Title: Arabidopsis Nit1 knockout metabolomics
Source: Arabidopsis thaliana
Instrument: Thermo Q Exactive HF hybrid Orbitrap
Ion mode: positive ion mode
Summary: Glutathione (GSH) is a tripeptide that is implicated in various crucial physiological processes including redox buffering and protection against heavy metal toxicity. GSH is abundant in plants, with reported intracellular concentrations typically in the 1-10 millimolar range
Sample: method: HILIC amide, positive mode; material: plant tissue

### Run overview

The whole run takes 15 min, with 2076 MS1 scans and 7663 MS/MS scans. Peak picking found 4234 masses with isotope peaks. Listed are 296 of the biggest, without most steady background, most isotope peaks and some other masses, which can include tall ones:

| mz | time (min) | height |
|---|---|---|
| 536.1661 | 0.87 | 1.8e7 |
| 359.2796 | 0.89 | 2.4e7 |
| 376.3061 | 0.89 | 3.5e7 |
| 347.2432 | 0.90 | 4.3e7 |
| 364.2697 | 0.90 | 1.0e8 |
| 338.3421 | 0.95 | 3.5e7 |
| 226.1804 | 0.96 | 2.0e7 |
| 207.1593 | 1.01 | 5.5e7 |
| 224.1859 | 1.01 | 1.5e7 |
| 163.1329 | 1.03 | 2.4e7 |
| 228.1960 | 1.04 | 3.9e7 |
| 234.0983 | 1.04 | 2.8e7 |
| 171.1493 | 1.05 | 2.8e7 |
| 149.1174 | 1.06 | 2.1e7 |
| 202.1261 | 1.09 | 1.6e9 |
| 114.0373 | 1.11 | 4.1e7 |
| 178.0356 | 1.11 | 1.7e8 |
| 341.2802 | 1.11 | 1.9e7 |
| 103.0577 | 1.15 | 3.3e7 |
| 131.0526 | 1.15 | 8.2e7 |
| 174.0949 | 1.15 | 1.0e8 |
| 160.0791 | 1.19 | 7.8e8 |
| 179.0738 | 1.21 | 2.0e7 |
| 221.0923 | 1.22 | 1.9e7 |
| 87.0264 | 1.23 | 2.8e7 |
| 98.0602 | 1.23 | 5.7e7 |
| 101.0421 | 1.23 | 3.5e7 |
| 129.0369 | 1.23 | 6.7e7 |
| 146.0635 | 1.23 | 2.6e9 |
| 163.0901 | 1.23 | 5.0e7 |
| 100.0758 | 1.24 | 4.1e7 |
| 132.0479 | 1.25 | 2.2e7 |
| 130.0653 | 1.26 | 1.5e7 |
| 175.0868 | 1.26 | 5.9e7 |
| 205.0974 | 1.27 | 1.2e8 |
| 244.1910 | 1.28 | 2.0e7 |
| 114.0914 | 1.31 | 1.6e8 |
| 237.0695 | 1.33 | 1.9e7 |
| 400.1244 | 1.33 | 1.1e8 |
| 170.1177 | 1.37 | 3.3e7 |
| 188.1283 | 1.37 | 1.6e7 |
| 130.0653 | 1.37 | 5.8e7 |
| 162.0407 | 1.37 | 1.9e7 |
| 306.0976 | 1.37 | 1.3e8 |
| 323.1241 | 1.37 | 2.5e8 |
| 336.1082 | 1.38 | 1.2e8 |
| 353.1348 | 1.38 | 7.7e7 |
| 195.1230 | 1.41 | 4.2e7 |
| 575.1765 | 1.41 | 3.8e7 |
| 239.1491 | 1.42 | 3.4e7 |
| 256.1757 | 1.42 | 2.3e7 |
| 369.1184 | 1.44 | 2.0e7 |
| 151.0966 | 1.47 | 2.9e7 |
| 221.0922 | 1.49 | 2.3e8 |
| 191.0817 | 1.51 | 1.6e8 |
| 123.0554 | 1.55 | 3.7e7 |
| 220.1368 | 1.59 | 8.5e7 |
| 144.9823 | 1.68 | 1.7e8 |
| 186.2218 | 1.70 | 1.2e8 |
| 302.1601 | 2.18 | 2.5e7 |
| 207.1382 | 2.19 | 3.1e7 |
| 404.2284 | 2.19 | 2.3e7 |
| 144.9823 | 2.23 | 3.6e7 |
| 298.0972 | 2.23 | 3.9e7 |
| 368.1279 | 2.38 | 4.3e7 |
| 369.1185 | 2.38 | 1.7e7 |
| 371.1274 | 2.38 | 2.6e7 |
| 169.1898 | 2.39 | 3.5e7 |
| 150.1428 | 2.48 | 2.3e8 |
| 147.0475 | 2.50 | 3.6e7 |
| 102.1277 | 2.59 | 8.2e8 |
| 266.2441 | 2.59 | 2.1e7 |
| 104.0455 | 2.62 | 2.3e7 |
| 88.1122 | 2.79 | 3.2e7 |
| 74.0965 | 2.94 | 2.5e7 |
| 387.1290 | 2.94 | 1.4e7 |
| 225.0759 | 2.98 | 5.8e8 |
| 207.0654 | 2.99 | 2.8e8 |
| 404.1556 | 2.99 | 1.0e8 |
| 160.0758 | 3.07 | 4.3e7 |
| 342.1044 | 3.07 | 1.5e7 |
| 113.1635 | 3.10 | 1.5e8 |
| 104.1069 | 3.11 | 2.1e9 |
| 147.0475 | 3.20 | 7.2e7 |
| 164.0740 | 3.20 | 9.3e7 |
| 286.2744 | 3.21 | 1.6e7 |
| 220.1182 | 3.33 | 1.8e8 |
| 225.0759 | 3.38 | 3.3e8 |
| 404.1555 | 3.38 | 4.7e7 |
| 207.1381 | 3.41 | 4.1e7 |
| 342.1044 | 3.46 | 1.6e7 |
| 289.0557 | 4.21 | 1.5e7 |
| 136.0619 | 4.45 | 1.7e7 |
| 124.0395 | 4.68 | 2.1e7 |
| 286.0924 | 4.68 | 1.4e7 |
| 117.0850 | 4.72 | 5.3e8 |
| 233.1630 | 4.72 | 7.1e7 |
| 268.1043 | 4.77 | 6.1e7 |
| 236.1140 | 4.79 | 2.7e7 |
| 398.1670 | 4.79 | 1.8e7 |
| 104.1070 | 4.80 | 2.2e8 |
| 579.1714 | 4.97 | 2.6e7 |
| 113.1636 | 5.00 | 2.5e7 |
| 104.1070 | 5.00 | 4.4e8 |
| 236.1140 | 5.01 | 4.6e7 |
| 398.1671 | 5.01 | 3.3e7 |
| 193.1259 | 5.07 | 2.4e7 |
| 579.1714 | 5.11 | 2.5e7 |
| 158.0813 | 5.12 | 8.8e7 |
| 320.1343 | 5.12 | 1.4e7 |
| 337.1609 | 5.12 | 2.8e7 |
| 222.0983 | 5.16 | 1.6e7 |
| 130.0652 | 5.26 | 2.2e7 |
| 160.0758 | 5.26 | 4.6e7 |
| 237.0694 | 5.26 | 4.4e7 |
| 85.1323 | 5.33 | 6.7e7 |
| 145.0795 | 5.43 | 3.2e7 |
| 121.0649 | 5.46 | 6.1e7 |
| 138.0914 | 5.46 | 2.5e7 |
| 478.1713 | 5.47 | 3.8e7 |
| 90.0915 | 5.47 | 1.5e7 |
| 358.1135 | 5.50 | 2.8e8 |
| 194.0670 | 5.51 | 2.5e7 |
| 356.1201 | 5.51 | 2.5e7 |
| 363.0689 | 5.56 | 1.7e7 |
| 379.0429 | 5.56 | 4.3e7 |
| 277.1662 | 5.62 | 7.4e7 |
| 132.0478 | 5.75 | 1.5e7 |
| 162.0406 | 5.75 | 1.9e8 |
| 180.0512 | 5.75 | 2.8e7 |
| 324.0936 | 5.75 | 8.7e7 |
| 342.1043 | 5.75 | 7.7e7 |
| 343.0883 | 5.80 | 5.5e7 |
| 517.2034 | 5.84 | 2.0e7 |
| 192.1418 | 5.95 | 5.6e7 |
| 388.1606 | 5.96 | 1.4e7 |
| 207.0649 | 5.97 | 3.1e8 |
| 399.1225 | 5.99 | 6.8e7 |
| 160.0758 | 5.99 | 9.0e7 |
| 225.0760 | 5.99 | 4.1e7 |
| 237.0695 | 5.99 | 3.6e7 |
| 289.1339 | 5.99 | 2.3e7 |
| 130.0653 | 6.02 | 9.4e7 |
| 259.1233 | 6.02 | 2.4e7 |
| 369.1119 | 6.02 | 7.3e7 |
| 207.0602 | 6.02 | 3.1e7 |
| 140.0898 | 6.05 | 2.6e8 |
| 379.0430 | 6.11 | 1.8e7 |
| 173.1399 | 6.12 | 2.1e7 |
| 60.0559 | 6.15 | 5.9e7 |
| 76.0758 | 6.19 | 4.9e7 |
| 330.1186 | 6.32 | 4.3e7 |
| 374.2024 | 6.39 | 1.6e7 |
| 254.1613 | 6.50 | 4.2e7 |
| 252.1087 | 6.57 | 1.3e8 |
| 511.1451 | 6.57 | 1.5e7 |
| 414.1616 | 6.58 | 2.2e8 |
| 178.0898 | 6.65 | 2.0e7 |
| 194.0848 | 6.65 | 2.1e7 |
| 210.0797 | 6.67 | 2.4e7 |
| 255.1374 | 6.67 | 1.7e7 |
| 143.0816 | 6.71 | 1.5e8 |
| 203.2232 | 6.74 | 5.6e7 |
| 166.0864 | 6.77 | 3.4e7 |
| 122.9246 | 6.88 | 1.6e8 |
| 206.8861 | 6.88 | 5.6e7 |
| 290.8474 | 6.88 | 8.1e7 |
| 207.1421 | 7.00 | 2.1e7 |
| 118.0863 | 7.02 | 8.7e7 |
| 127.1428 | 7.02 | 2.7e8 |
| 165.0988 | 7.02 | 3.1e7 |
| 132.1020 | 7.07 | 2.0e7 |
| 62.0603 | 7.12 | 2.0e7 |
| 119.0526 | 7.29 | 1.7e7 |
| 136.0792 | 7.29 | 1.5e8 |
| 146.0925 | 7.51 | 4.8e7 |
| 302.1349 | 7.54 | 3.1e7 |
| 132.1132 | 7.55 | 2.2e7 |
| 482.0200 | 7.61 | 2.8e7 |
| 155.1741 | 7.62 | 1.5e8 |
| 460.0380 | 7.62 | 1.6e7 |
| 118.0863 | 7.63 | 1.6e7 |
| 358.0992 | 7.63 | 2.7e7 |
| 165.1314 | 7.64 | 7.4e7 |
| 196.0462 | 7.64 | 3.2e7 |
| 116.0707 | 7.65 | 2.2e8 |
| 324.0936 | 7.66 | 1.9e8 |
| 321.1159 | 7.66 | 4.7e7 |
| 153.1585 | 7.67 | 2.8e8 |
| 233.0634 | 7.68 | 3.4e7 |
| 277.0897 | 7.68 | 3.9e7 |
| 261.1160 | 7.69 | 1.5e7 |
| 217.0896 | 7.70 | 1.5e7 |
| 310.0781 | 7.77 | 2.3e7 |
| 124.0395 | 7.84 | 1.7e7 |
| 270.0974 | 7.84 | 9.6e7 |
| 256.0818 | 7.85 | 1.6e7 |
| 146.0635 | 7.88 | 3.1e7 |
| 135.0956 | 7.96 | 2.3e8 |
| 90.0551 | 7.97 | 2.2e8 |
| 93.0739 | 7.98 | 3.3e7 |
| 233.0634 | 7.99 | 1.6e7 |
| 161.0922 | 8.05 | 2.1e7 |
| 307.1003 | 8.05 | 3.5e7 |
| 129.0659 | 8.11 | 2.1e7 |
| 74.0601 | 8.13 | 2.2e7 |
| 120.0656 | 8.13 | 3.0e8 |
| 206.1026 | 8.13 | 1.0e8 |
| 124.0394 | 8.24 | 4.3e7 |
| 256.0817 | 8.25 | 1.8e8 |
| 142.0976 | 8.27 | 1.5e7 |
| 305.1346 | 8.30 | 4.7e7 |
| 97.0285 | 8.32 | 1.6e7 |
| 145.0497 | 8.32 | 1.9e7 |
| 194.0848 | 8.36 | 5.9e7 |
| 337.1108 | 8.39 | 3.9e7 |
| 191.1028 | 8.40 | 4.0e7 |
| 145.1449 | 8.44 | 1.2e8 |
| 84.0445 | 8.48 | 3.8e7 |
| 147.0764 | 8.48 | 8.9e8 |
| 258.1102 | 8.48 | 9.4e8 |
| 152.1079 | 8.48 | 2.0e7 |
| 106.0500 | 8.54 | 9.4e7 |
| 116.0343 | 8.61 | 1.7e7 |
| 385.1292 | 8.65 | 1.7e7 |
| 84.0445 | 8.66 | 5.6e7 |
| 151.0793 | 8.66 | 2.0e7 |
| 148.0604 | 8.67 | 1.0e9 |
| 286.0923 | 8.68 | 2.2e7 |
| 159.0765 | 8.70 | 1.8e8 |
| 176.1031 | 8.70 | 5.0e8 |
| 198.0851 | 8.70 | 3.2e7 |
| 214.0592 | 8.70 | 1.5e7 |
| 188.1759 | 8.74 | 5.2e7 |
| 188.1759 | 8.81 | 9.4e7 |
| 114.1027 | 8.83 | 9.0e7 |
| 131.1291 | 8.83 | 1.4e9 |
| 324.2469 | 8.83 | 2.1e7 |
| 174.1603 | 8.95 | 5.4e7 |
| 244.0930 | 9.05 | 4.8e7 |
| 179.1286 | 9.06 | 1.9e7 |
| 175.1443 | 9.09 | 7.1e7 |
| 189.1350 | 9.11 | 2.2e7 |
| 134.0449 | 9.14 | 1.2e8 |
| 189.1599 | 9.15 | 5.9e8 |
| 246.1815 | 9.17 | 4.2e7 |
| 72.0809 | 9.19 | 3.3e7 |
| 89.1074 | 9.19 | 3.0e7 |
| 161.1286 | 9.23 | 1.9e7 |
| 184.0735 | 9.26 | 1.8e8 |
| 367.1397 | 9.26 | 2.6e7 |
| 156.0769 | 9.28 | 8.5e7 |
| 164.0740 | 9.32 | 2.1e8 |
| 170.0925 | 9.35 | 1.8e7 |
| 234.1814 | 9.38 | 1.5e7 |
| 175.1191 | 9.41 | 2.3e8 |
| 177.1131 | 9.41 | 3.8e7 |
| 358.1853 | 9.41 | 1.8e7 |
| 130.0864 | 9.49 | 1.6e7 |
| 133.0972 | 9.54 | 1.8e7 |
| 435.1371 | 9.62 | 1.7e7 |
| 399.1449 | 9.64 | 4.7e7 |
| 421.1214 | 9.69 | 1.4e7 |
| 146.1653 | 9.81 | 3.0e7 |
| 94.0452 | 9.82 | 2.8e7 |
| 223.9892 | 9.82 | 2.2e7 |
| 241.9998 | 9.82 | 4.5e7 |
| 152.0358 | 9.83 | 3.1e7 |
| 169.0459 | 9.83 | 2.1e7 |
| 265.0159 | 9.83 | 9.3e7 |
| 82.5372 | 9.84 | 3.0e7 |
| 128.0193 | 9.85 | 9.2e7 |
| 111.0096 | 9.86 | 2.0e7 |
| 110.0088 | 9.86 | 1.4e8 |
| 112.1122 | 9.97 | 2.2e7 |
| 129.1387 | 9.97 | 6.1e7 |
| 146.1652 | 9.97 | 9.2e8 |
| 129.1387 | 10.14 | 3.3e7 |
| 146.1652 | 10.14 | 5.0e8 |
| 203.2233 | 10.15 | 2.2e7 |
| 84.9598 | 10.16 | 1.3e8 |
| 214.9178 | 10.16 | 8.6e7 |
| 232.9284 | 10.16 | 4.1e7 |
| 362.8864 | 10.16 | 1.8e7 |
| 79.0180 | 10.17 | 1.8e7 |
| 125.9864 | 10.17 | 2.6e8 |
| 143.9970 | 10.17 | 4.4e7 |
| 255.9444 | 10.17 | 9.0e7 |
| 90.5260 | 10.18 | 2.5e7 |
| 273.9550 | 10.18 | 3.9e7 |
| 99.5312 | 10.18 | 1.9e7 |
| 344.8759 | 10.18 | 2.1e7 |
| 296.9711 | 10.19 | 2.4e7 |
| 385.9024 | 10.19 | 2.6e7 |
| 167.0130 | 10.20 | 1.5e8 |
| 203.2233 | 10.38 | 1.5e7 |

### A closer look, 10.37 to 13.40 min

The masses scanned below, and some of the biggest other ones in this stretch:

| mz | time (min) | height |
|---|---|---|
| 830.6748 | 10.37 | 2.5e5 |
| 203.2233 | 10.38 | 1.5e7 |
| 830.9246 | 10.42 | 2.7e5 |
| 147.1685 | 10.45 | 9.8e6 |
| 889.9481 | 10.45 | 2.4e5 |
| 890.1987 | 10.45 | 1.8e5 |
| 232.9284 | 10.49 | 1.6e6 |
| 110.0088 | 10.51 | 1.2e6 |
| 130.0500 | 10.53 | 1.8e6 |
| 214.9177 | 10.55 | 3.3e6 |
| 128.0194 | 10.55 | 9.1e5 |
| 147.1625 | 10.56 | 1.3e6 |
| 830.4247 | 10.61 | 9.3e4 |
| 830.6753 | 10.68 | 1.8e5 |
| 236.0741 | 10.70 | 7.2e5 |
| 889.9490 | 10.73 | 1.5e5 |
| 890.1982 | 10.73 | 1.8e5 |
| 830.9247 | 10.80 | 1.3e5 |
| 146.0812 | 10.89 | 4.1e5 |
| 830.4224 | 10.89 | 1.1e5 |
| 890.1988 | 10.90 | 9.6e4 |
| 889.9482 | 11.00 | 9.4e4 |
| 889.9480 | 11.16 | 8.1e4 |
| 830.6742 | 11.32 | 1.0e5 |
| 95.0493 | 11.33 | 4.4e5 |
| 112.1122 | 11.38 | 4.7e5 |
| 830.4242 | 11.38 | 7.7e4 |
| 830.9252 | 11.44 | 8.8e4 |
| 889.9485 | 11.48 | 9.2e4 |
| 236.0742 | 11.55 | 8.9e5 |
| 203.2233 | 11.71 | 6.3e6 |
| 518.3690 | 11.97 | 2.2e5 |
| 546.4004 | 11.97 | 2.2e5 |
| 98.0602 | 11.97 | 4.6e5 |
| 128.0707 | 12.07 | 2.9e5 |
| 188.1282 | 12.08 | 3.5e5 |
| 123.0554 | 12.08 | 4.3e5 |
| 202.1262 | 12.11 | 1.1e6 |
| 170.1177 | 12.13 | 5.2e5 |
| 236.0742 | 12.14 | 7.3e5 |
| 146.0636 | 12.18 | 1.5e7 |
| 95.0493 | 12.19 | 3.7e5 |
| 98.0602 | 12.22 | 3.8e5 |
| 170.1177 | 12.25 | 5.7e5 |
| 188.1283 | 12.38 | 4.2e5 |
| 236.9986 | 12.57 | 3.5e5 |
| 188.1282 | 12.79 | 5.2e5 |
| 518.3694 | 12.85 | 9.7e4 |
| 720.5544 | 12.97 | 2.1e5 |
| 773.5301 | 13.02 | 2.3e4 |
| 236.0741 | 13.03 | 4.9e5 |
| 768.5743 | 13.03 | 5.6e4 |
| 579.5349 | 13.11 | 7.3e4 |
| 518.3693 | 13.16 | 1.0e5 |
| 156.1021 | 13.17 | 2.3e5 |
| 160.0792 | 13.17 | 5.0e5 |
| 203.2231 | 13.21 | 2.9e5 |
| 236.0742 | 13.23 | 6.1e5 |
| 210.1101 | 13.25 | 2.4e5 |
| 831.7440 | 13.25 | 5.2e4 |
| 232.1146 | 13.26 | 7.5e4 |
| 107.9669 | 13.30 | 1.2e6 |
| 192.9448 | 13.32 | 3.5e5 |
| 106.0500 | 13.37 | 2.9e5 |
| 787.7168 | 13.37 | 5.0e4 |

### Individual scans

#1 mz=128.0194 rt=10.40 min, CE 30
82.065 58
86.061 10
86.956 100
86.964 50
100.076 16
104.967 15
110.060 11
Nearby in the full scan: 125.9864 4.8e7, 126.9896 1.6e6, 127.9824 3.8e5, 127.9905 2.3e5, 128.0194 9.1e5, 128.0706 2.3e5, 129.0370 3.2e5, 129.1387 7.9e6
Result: Reads as inorganic or metal-containing ion. This scan alone may not settle the call.

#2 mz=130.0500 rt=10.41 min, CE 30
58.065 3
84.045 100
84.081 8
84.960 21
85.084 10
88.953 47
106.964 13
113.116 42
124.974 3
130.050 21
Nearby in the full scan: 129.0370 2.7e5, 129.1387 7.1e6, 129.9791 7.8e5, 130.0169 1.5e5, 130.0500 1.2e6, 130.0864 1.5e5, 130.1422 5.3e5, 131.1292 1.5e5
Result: C5H8NO3+; most likely C5H7NO3 as [M+H]+. No structure assigned. The spectrum may be mixed.

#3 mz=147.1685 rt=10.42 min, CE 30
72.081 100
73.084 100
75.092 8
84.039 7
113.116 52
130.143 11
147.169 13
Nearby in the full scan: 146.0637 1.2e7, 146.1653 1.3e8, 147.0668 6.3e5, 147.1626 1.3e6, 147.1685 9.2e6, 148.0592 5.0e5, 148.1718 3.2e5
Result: Ion formula C7H20N3+; adduct and structure open. What was isolated is the M+1 isotope of that ion.

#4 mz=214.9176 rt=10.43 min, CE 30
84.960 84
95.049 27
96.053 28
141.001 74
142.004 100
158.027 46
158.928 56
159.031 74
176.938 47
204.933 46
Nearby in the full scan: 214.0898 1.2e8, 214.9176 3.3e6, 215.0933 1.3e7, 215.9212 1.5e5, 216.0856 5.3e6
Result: Reads as inorganic or metal-containing ion. This scan alone may not settle the call. The spectrum may be mixed.

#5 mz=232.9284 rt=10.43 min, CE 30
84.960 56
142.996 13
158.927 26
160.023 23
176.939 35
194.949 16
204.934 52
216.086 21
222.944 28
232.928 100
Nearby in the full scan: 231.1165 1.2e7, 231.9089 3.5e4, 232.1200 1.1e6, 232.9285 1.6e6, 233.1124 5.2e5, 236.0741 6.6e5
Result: Reads as inorganic or metal-containing ion.

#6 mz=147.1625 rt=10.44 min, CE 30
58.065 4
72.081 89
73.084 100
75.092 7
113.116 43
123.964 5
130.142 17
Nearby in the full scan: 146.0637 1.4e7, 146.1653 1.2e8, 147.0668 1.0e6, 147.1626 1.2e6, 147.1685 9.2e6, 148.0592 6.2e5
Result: Small ions: 75.092 C3H11N2+, 72.081 C4H10N+. No confident formula. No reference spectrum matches. The spectrum may be mixed.

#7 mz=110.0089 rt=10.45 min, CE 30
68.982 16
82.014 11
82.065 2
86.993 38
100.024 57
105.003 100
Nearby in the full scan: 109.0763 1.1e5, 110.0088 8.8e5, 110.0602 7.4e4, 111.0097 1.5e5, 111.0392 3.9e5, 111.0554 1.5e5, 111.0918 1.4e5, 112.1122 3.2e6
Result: Probably not a sample metabolite as such: magnesium adduct ion, MgC3H4NO2+.

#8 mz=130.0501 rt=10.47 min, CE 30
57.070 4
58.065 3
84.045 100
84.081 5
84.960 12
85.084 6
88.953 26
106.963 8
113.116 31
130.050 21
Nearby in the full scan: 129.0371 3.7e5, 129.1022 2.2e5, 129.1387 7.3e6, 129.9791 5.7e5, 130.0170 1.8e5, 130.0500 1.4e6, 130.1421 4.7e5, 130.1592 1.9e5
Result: C5H8NO3+; most likely C5H7NO3 as [M+H]+. No structure assigned. Class: Carboxylic acids and derivatives. The spectrum may be mixed.
Candidates, with the chance of each:
Pyroglutamic acid, O=C1CCC(C(=O)O)N1 as [M+H]+ (47%)
glutamic acid, NC(CCC(=O)O)C(=O)O as [M+H-H2O]+ (10%)
4-hydroxy-2,3-dihydro-1H-pyrrole-2-carboxylic acid, O=C(O)C1CC(O)=CN1 as [M+H]+ (6%)
other (37%)
Assigned peaks:
84.045 C4H6NO+ (loss of CH2O2)
130.050 precursor

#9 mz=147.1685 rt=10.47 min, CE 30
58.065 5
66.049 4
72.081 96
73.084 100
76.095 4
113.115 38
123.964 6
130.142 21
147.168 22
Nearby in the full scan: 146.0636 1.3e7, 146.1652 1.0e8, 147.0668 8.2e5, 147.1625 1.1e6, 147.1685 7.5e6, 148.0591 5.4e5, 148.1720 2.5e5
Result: Ion formula C7H20N3+; adduct and structure open. What was isolated is the M+1 isotope of that ion.

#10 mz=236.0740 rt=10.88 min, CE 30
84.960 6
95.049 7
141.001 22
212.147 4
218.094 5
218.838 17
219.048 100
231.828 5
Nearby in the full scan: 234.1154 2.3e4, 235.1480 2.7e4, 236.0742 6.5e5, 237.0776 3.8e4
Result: [M+NH4]+ of C12H10O2S: Diphenylsulfone, O=S(=O)(c1ccccc1)c1ccccc1. Class: Benzene and substituted derivatives.
Candidates for C12H10O2S [M+NH4]+, with the chance of each:
Diphenylsulfone, O=S(=O)(c1ccccc1)c1ccccc1 (93%)
other (7%)
Assigned peaks:
95.049 C6H7O+ (loss of C6H7NOS)
141.001 C6H5O2S+ (*S(=O)(=O)c1ccccc1)
219.048 C12H11O2S+ (loss of NH3)

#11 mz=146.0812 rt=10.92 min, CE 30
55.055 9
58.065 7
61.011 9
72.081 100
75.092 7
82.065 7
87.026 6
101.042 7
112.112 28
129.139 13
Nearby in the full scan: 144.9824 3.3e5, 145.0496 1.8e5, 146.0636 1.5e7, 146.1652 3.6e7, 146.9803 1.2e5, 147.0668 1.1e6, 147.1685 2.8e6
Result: C6H12NO3+; most likely C6H11NO3 as [M+H]+. No structure assigned. Class: Carboxylic acids and derivatives.
Assigned peaks:
55.055 C4H7+ (loss of C2H5NO3)
58.065 C3H8N+ (loss of C3H4O3)
72.081 C4H10N+ (loss of C2H2O3)
82.065 C5H8N+ (loss of CH2O2 + H2O)

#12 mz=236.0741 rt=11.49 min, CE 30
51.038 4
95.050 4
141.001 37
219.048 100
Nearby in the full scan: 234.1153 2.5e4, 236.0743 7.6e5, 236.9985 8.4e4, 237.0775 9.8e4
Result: [M+NH4]+ of C12H10O2S: Diphenylsulfone, O=S(=O)(c1ccccc1)c1ccccc1. Class: Benzene and substituted derivatives.
Candidates for C12H10O2S [M+NH4]+, with the chance of each:
Diphenylsulfone, O=S(=O)(c1ccccc1)c1ccccc1 (95%)
other (5%)
Assigned peaks:
95.050 C6H7O+ (loss of C6H7NOS)
141.001 C6H5O2S+ (*S(=O)(=O)c1ccccc1)
219.048 C12H11O2S+ (loss of NH3)

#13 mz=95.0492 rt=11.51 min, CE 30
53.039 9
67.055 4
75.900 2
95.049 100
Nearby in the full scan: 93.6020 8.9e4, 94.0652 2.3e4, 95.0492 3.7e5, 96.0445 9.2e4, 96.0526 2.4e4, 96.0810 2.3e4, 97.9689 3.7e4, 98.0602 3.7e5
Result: Ion formula C6H7O+; adduct and structure open. May be an in-source fragment.
Assigned peaks:
53.039 C4H5+ (loss of C2H2O)
67.055 C5H7+ (loss of CO)
95.049 precursor

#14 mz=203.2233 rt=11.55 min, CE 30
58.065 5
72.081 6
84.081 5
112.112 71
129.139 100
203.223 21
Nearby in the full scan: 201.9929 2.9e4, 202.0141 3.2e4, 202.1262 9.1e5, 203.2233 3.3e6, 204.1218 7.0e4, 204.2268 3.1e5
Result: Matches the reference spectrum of Spermine. Formula C10H26N4, ion [M+H]+, structure NCCCNCCCCNCCCN. Regioisomers cannot be ruled out by MS2. (Organonitrogen compounds).
Assigned peaks:
58.065 C3H8N+ (loss of C7H19N3)
72.081 C4H10N+ (loss of C6H17N3)
84.081 C5H10N+
129.139 C7H17N2+ (*CCCCNCCCN)
203.223 precursor

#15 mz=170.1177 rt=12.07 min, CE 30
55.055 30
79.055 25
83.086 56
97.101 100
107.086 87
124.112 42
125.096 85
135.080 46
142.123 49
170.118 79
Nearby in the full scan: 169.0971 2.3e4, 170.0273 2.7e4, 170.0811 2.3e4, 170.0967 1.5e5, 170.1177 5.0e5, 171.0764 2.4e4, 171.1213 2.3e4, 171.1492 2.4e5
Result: Ion formula C9H16NO2+; adduct and structure open.
Assigned peaks:
55.055 C4H7+ (loss of C5H9NO2)
79.055 C6H7+ (loss of C3H9NO2)
83.086 C6H11+ (loss of C3H5NO2)
97.101 C7H13+ (loss of C2H3NO2)
107.086 C8H11+ (loss of CH5NO2)
124.112 C8H14N+ (loss of CH2O2)
125.096 C8H13O+ (loss of CH3NO)
135.080 C9H11O+ (loss of H2O + NH3)
142.123 C8H16NO+ (loss of CO)
170.118 precursor

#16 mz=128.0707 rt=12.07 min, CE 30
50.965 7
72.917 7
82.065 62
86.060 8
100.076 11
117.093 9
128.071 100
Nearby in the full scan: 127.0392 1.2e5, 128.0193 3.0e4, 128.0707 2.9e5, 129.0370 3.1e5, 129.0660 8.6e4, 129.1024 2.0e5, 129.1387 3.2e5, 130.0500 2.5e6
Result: Ion formula C6H10NO2+; adduct and structure open.
Assigned peaks:
82.065 C5H8N+ (loss of CH2O2)
86.060 C4H8NO+ (loss of C2H2O)
100.076 C5H10NO+ (loss of CO)
128.071 precursor

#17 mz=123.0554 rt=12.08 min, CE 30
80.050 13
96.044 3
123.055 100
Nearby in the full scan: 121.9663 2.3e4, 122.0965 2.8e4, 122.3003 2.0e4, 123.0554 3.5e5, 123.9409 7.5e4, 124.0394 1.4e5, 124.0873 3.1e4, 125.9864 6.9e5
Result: [M+H]+ of C6H6N2O: Nicotinamide, NC(=O)c1cccnc1. Class: Pyridines and derivatives.
Candidates for C6H6N2O [M+H]+, with the chance of each:
Nicotinamide, NC(=O)c1cccnc1 (91%)
other (9%)
Assigned peaks:
80.050 C5H6N+ (loss of HNCO)
96.044 C5H6NO+ (loss of HCN)
123.055 precursor

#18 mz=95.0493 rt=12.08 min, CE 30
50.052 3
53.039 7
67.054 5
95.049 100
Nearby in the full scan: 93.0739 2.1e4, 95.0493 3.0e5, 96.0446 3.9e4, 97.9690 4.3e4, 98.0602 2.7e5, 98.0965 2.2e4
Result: Ion formula C6H7O+; adduct and structure open. May be an in-source fragment.
Assigned peaks:
53.039 C4H5+ (loss of C2H2O)
67.054 C5H7+ (loss of CO)
95.049 precursor

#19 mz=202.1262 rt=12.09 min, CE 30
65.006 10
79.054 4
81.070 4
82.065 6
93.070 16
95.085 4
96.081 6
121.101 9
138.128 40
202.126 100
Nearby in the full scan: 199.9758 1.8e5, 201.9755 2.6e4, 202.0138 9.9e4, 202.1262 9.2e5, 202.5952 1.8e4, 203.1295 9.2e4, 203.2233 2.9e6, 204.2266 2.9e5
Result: [M+H]+ of C10H19NOS. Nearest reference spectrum 9-methanesulfinylnonanenitrile, CS(=O)CCCCCCCCC#N; the fit is partial, so an isomer is as likely. Class: Sulfoxides.
Assigned peaks:
79.054 C6H7+
81.070 C6H9+ (loss of C4H11NOS)
82.065 C5H8N+ (loss of C5H12OS)
93.070 C7H9+
95.085 C7H11+ (loss of C3H9NOS)
96.081 C6H10N+ (loss of C4H10OS)
121.101 C9H13+
138.128 C9H16N+ (loss of CH4OS)
202.126 precursor

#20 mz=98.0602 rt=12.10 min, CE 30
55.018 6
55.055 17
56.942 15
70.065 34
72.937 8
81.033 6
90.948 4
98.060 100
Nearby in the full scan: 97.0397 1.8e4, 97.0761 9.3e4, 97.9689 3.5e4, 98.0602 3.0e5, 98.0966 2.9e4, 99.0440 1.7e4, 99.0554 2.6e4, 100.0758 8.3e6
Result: Ion formula C5H8NO+; adduct and structure open.
Assigned peaks:
55.018 C3H3O+ (loss of C2H5N)
55.055 C4H7+ (loss of HNCO)
70.065 C4H8N+ (loss of CO)
81.033 C5H5O+ (loss of NH3)
98.060 precursor

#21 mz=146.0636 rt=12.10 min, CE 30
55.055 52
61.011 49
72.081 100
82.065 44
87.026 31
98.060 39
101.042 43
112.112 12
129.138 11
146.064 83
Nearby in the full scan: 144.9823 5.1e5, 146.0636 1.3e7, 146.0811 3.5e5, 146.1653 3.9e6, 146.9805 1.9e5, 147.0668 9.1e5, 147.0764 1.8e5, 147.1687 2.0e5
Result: Ion formula C6H12NOS+; adduct and structure open. Class: Sulfoxides.
Assigned peaks:
55.055 C4H7+ (loss of C2H5NOS)
61.011 C2H5S+ (loss of C4H7NO)
72.081 C4H10N+ (loss of C2H2OS)
82.065 C5H8N+ (loss of CH4OS)
87.026 C4H7S+ (loss of C2H5NO)
98.060 C5H8NO+ (loss of CH4S)
101.042 C5H9S+ (loss of CH3NO)
146.064 precursor

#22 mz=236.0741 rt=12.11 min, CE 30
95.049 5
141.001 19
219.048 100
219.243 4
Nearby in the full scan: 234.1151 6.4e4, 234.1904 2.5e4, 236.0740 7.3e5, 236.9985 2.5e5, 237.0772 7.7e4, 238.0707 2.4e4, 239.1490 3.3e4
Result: [M+NH4]+ of C12H10O2S: Diphenylsulfone, O=S(=O)(c1ccccc1)c1ccccc1. Class: Benzene and substituted derivatives.
Candidates for C12H10O2S [M+NH4]+, with the chance of each:
Diphenylsulfone, O=S(=O)(c1ccccc1)c1ccccc1 (95%)
other (5%)
Assigned peaks:
95.049 C6H7O+ (loss of C6H7NOS)
141.001 C6H5O2S+ (*S(=O)(=O)c1ccccc1)
219.048 C12H11O2S+ (loss of NH3)

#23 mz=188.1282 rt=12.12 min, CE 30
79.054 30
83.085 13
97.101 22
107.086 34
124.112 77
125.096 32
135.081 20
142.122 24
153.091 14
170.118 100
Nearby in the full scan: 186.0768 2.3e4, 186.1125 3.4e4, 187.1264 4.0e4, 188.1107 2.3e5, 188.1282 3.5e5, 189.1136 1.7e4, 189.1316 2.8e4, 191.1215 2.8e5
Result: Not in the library, but it fragments like Azelaic acid (O=C(O)CCCCCCCC(=O)O) offset by -0.9840 = +HN -O. Likely C9H17NO3, observed as [M+H]+. The link is tentative.
Assigned peaks:
79.054 C6H7+
83.085 C6H11+ (loss of C3H7NO3)
97.101 C7H13+ (loss of C2H5NO3)
107.086 C8H11+
124.112 C8H14N+ (loss of CH2O2 + H2O)
125.096 C8H13O+ (loss of CH5NO2)
135.081 C9H11O+ (loss of 2 H2O + NH3)
142.122 C8H16NO+ (loss of CH2O2)
153.091 C9H13O2+ (loss of H2O + NH3)
170.118 C9H16NO2+ (loss of H2O)

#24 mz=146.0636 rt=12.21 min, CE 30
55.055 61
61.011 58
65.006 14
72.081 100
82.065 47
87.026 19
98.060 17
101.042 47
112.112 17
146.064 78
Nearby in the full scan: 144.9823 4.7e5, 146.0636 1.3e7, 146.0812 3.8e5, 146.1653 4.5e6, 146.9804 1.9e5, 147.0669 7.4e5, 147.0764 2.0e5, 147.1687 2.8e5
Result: Ion formula C6H12NOS+; adduct and structure open. Class: Sulfoxides.
Assigned peaks:
55.055 C4H7+ (loss of C2H5NOS)
61.011 C2H5S+ (loss of C4H7NO)
65.006 CH5OS+ (loss of C5H7N)
72.081 C4H10N+ (loss of C2H2OS)
82.065 C5H8N+ (loss of CH4OS)
87.026 C4H7S+ (loss of C2H5NO)
98.060 C5H8NO+ (loss of CH4S)
101.042 C5H9S+ (loss of CH3NO)
146.064 precursor

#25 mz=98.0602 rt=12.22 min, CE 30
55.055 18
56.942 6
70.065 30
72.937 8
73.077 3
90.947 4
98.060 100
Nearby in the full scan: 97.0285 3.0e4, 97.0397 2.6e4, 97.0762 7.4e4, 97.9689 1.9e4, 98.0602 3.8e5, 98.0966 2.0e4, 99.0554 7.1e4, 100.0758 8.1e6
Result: Ion formula C5H8NO+; adduct and structure open. May be an in-source fragment.
Assigned peaks:
55.055 C4H7+ (loss of HNCO)
70.065 C4H8N+ (loss of CO)
98.060 precursor

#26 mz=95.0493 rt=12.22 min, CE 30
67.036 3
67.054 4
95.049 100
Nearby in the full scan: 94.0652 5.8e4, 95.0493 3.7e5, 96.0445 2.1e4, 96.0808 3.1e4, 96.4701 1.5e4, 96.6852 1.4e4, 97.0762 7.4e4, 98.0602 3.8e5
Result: Ion formula C6H7O+; adduct and structure open. May be an in-source fragment.
Assigned peaks:
67.054 C5H7+ (loss of CO)
95.049 precursor

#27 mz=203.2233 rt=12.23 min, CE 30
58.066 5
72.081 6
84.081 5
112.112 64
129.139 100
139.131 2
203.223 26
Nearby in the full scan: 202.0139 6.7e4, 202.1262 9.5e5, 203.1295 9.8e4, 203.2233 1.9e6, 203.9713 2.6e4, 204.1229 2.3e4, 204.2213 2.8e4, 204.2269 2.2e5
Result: Putatively Spermine (C10H26N4, [M+H]+): NCCCNCCCCNCCCN. Belongs to Organic nitrogen compounds > Organonitrogen compounds.
Assigned peaks:
58.066 C3H8N+ (loss of C7H19N3)
72.081 C4H10N+ (loss of C6H17N3)
84.081 C5H10N+
129.139 C7H17N2+ (*CCCCNCCCN)
203.223 precursor

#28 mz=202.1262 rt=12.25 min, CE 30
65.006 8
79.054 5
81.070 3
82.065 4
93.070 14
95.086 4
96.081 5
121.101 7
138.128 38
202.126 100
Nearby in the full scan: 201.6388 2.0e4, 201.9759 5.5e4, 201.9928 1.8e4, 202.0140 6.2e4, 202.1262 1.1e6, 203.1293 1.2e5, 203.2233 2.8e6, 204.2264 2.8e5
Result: C10H19NOS, [M+H]+: 9-methanesulfinylnonanenitrile or an isomer (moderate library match). C(#N)CCCCCCCCS(C)=O. Belongs to Sulfoxides.
Assigned peaks:
79.054 C6H7+
81.070 C6H9+ (loss of C4H11NOS)
82.065 C5H8N+ (loss of C5H12OS)
93.070 C7H9+
95.086 C7H11+ (loss of C3H9NOS)
96.081 C6H10N+ (loss of C4H10OS)
121.101 C9H13+
138.128 C9H16N+ (loss of CH4OS)
202.126 precursor

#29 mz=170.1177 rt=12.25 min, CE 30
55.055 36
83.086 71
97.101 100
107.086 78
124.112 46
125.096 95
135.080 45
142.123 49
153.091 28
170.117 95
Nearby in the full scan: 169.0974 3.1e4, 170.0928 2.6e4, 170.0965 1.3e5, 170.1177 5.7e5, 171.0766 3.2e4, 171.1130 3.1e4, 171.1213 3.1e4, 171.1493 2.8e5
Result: Ion formula C9H16NO2+; adduct and structure open.
Assigned peaks:
55.055 C4H7+ (loss of C5H9NO2)
83.086 C6H11+ (loss of C3H5NO2)
97.101 C7H13+ (loss of C2H3NO2)
107.086 C8H11+ (loss of CH5NO2)
124.112 C8H14N+ (loss of CH2O2)
125.096 C8H13O+ (loss of CH3NO)
135.080 C9H11O+ (loss of H2O + NH3)
142.123 C8H16NO+ (loss of CO)
153.091 C9H13O2+ (loss of NH3)
170.117 precursor

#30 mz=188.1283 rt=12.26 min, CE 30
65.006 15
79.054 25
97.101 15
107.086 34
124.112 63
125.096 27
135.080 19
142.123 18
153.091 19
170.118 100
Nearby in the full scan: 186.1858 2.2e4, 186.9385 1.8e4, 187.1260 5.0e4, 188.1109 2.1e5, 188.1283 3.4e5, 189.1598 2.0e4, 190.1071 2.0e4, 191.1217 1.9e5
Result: Level 3: related to the [M+H]+ ion of Azelaic acid, O=C(O)CCCCCCCC(=O)O, with +HN -O (-0.9840 Da). That gives C9H17NO3 ([M+H]+). The formula is firmer than the structure.
Assigned peaks:
79.054 C6H7+
97.101 C7H13+ (loss of C2H5NO3)
107.086 C8H11+
124.112 C8H14N+ (loss of CH2O2 + H2O)
125.096 C8H13O+ (loss of CH5NO2)
135.080 C9H11O+ (loss of 2 H2O + NH3)
142.123 C8H16NO+ (loss of CH2O2)
153.091 C9H13O2+ (loss of H2O + NH3)
170.118 C9H16NO2+ (loss of H2O)

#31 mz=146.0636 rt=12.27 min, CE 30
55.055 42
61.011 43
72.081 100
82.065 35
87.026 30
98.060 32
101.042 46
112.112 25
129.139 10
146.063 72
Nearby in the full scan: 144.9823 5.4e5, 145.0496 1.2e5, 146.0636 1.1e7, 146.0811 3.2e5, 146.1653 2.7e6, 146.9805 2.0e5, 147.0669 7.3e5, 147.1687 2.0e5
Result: Ion formula C6H12NOS+; adduct and structure open. Class: Sulfoxides.
Assigned peaks:
55.055 C4H7+ (loss of C2H5NOS)
61.011 C2H5S+ (loss of C4H7NO)
72.081 C4H10N+ (loss of C2H2OS)
82.065 C5H8N+ (loss of CH4OS)
87.026 C4H7S+ (loss of C2H5NO)
98.060 C5H8NO+ (loss of CH4S)
101.042 C5H9S+ (loss of CH3NO)
146.063 precursor

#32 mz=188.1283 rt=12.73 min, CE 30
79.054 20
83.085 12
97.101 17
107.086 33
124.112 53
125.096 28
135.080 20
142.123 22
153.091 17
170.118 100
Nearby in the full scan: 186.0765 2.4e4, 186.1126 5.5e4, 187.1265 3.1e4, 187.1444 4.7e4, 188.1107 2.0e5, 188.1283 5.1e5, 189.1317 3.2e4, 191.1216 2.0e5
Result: Level 3: related to the [M+H]+ ion of Azelaic acid, O=C(O)CCCCCCCC(=O)O, with +HN -O (-0.9840 Da). Formula C9H17NO3, [M+H]+. The scaffold is a hypothesis.
Assigned peaks:
79.054 C6H7+
83.085 C6H11+ (loss of C3H7NO3)
97.101 C7H13+ (loss of C2H5NO3)
107.086 C8H11+
124.112 C8H14N+ (loss of CH2O2 + H2O)
125.096 C8H13O+ (loss of CH5NO2)
135.080 C9H11O+ (loss of 2 H2O + NH3)
142.123 C8H16NO+ (loss of CH2O2)
153.091 C9H13O2+ (loss of H2O + NH3)
170.118 C9H16NO2+ (loss of H2O)

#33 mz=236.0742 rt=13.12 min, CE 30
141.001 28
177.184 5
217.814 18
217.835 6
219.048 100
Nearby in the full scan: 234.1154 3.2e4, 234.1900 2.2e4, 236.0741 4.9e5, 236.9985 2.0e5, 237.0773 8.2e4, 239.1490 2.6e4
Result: Ion formula C12H14NO2S+; adduct and structure open.
Assigned peaks:
141.001 C6H5O2S+ (loss of C6H9N)
219.048 C12H11O2S+ (loss of NH3)

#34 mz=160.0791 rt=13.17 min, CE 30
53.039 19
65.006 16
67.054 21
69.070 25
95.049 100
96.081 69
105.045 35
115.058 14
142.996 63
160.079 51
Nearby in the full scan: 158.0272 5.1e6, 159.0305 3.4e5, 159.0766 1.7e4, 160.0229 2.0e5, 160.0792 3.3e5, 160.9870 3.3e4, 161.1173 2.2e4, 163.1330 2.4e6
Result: [M+H]+ of C7H13NOS; best candidate, uncertain: 6-methylsulfinylhexanenitrile, C[S+]([O-])CCCCCC#N.
Candidates for C7H13NOS [M+H]+, with the chance of each:
6-methylsulfinylhexanenitrile, C[S+]([O-])CCCCCC#N (52%)
6-(methylthio)hexanenitrile oxide, CSCCCCCC#[N+][O-] (7%)
other (41%)
Assigned peaks:
53.039 C4H5+ (loss of C3H9NOS)
65.006 CH5OS+ (loss of C6H9N)
67.054 C5H7+ (loss of C2H7NOS)
69.070 C5H9+ (loss of C2H5NOS)
95.049 C6H7O+
96.081 C6H10N+ (loss of CH4OS)
115.058 C6H11S+ (loss of CH3NO)
160.079 precursor

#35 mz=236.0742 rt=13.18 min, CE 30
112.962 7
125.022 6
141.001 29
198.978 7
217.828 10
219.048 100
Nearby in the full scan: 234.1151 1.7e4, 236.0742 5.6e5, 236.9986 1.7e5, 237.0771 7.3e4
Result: Likely Diphenylsulfone, O=S(=O)(c1ccccc1)c1ccccc1 or a close isomer (C12H10O2S, [M+NH4]+).
Candidates for C12H10O2S [M+NH4]+, with the chance of each:
Diphenylsulfone, O=S(=O)(c1ccccc1)c1ccccc1 (42%)
other (58%)
Assigned peaks:
141.001 C6H5O2S+ (loss of C6H9N)
219.048 C12H11O2S+ (loss of NH3)

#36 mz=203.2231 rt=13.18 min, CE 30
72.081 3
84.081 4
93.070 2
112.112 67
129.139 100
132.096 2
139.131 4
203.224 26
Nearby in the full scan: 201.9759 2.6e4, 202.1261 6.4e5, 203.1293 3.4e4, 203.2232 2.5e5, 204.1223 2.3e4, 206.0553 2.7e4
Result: [M+H]+ of C10H26N4; best candidate, uncertain: Spermine, NCCCNCCCCNCCCN. Class: Organonitrogen compounds.
Candidates for C10H26N4 [M+H]+, with the chance of each:
Spermine, NCCCNCCCCNCCCN (67%)
other (33%)
Assigned peaks:
84.081 C5H10N+
129.139 C7H17N2+ (loss of C3H10N2)
203.224 precursor

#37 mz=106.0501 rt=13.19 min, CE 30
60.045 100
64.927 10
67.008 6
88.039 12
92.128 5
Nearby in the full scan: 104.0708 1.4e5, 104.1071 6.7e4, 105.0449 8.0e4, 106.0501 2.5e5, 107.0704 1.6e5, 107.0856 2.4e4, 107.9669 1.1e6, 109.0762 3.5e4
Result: Ion formula C3H8NO3+; adduct and structure open. Class: Carboxylic acids and derivatives.
Assigned peaks:
60.045 C2H6NO+ (loss of CH2O2)
88.039 C3H6NO2+ (loss of H2O)

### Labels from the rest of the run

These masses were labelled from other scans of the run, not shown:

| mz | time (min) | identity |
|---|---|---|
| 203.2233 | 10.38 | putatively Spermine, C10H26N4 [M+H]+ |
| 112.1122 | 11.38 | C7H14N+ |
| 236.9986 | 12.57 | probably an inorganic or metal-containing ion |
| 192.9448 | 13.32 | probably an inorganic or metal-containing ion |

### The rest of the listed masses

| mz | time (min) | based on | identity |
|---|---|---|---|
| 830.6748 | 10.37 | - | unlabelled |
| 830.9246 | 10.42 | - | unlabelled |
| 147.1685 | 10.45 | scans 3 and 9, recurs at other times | perhaps an isotope peak of C7H20N3+ (perhaps background, or a peak's tail) |
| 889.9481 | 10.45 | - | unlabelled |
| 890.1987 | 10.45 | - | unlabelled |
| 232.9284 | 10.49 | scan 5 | probably an inorganic or metal-containing ion |
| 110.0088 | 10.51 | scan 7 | probably a magnesium adduct ion |
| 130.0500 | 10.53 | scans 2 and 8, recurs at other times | probably C5H7NO3 [M+H]+ (the spectrum may be mixed) (perhaps background, or a peak's tail) |
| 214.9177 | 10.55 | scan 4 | probably an inorganic or metal-containing ion |
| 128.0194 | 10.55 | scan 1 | probably an inorganic or metal-containing ion |
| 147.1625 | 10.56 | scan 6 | unlabelled |
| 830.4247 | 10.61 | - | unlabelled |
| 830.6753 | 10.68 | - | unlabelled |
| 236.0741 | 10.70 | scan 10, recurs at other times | Diphenylsulfone, C12H10O2S [M+NH4]+, usually a lab contaminant (perhaps background, or a peak's tail) |
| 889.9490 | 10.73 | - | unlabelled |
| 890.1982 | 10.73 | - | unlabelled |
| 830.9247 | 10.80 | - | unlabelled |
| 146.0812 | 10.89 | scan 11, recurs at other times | probably C6H11NO3 [M+H]+ (perhaps background, or a peak's tail) |
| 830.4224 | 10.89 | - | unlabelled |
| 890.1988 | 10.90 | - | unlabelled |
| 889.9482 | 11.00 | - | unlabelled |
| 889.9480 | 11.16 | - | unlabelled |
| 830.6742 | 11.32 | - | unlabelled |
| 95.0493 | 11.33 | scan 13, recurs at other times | C6H7O+ (perhaps background, or a peak's tail) |
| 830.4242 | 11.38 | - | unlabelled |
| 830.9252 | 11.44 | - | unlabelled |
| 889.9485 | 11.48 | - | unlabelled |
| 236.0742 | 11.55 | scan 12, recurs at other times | Diphenylsulfone, C12H10O2S [M+NH4]+, usually a lab contaminant (perhaps background, or a peak's tail) |
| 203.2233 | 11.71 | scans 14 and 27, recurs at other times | putatively Spermine, C10H26N4 [M+H]+ (perhaps background, or a peak's tail) |
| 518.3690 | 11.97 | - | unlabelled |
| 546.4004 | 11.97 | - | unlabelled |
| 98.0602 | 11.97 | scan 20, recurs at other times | C5H8NO+ (perhaps background, or a peak's tail) |
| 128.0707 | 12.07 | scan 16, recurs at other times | C6H10NO2+ (perhaps background, or a peak's tail) |
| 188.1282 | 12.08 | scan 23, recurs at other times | probably C9H17NO3 [M+H]+ (perhaps background, or a peak's tail) |
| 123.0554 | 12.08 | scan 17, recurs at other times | Nicotinamide, C6H6N2O [M+H]+ (perhaps background, or a peak's tail) |
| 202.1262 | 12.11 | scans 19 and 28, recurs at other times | tentatively 9-methanesulfinylnonanenitrile or an isomer, C10H19NOS [M+H]+ (perhaps background, or a peak's tail) |
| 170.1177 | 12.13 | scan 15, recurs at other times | C9H16NO2+ (perhaps background, or a peak's tail) |
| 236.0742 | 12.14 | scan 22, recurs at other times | Diphenylsulfone, C12H10O2S [M+NH4]+, usually a lab contaminant (perhaps background, or a peak's tail) |
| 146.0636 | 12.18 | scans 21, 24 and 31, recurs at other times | C6H12NOS+ (perhaps background, or a peak's tail) |
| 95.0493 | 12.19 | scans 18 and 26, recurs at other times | C6H7O+ (perhaps background, or a peak's tail) |
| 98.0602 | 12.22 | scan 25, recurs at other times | C5H8NO+ (perhaps background, or a peak's tail) |
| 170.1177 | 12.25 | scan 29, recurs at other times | C9H16NO2+ (perhaps background, or a peak's tail) |
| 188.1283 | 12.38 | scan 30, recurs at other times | probably C9H17NO3 [M+H]+ (perhaps background, or a peak's tail) |
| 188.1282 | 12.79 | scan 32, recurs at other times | probably C9H17NO3 [M+H]+ (perhaps background, or a peak's tail) |
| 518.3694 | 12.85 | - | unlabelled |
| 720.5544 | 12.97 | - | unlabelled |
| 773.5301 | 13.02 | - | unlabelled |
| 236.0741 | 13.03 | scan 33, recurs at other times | C12H14NO2S+ (perhaps background, or a peak's tail) |
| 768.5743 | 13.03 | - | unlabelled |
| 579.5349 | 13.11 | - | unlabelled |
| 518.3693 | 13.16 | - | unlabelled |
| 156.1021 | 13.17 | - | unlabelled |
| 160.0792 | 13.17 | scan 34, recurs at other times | tentatively 6-methylsulfinylhexanenitrile, C7H13NOS [M+H]+ (perhaps background, or a peak's tail) |
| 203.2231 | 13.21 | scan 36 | tentatively Spermine, C10H26N4 [M+H]+ |
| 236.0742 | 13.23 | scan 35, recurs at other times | likely Diphenylsulfone or an isomer, C12H10O2S [M+NH4]+, usually a lab contaminant (perhaps background, or a peak's tail) |
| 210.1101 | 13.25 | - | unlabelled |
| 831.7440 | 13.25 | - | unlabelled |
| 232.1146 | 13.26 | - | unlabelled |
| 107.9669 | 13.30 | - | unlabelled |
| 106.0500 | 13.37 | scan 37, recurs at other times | C3H8NO3+ (perhaps background, or a peak's tail) |
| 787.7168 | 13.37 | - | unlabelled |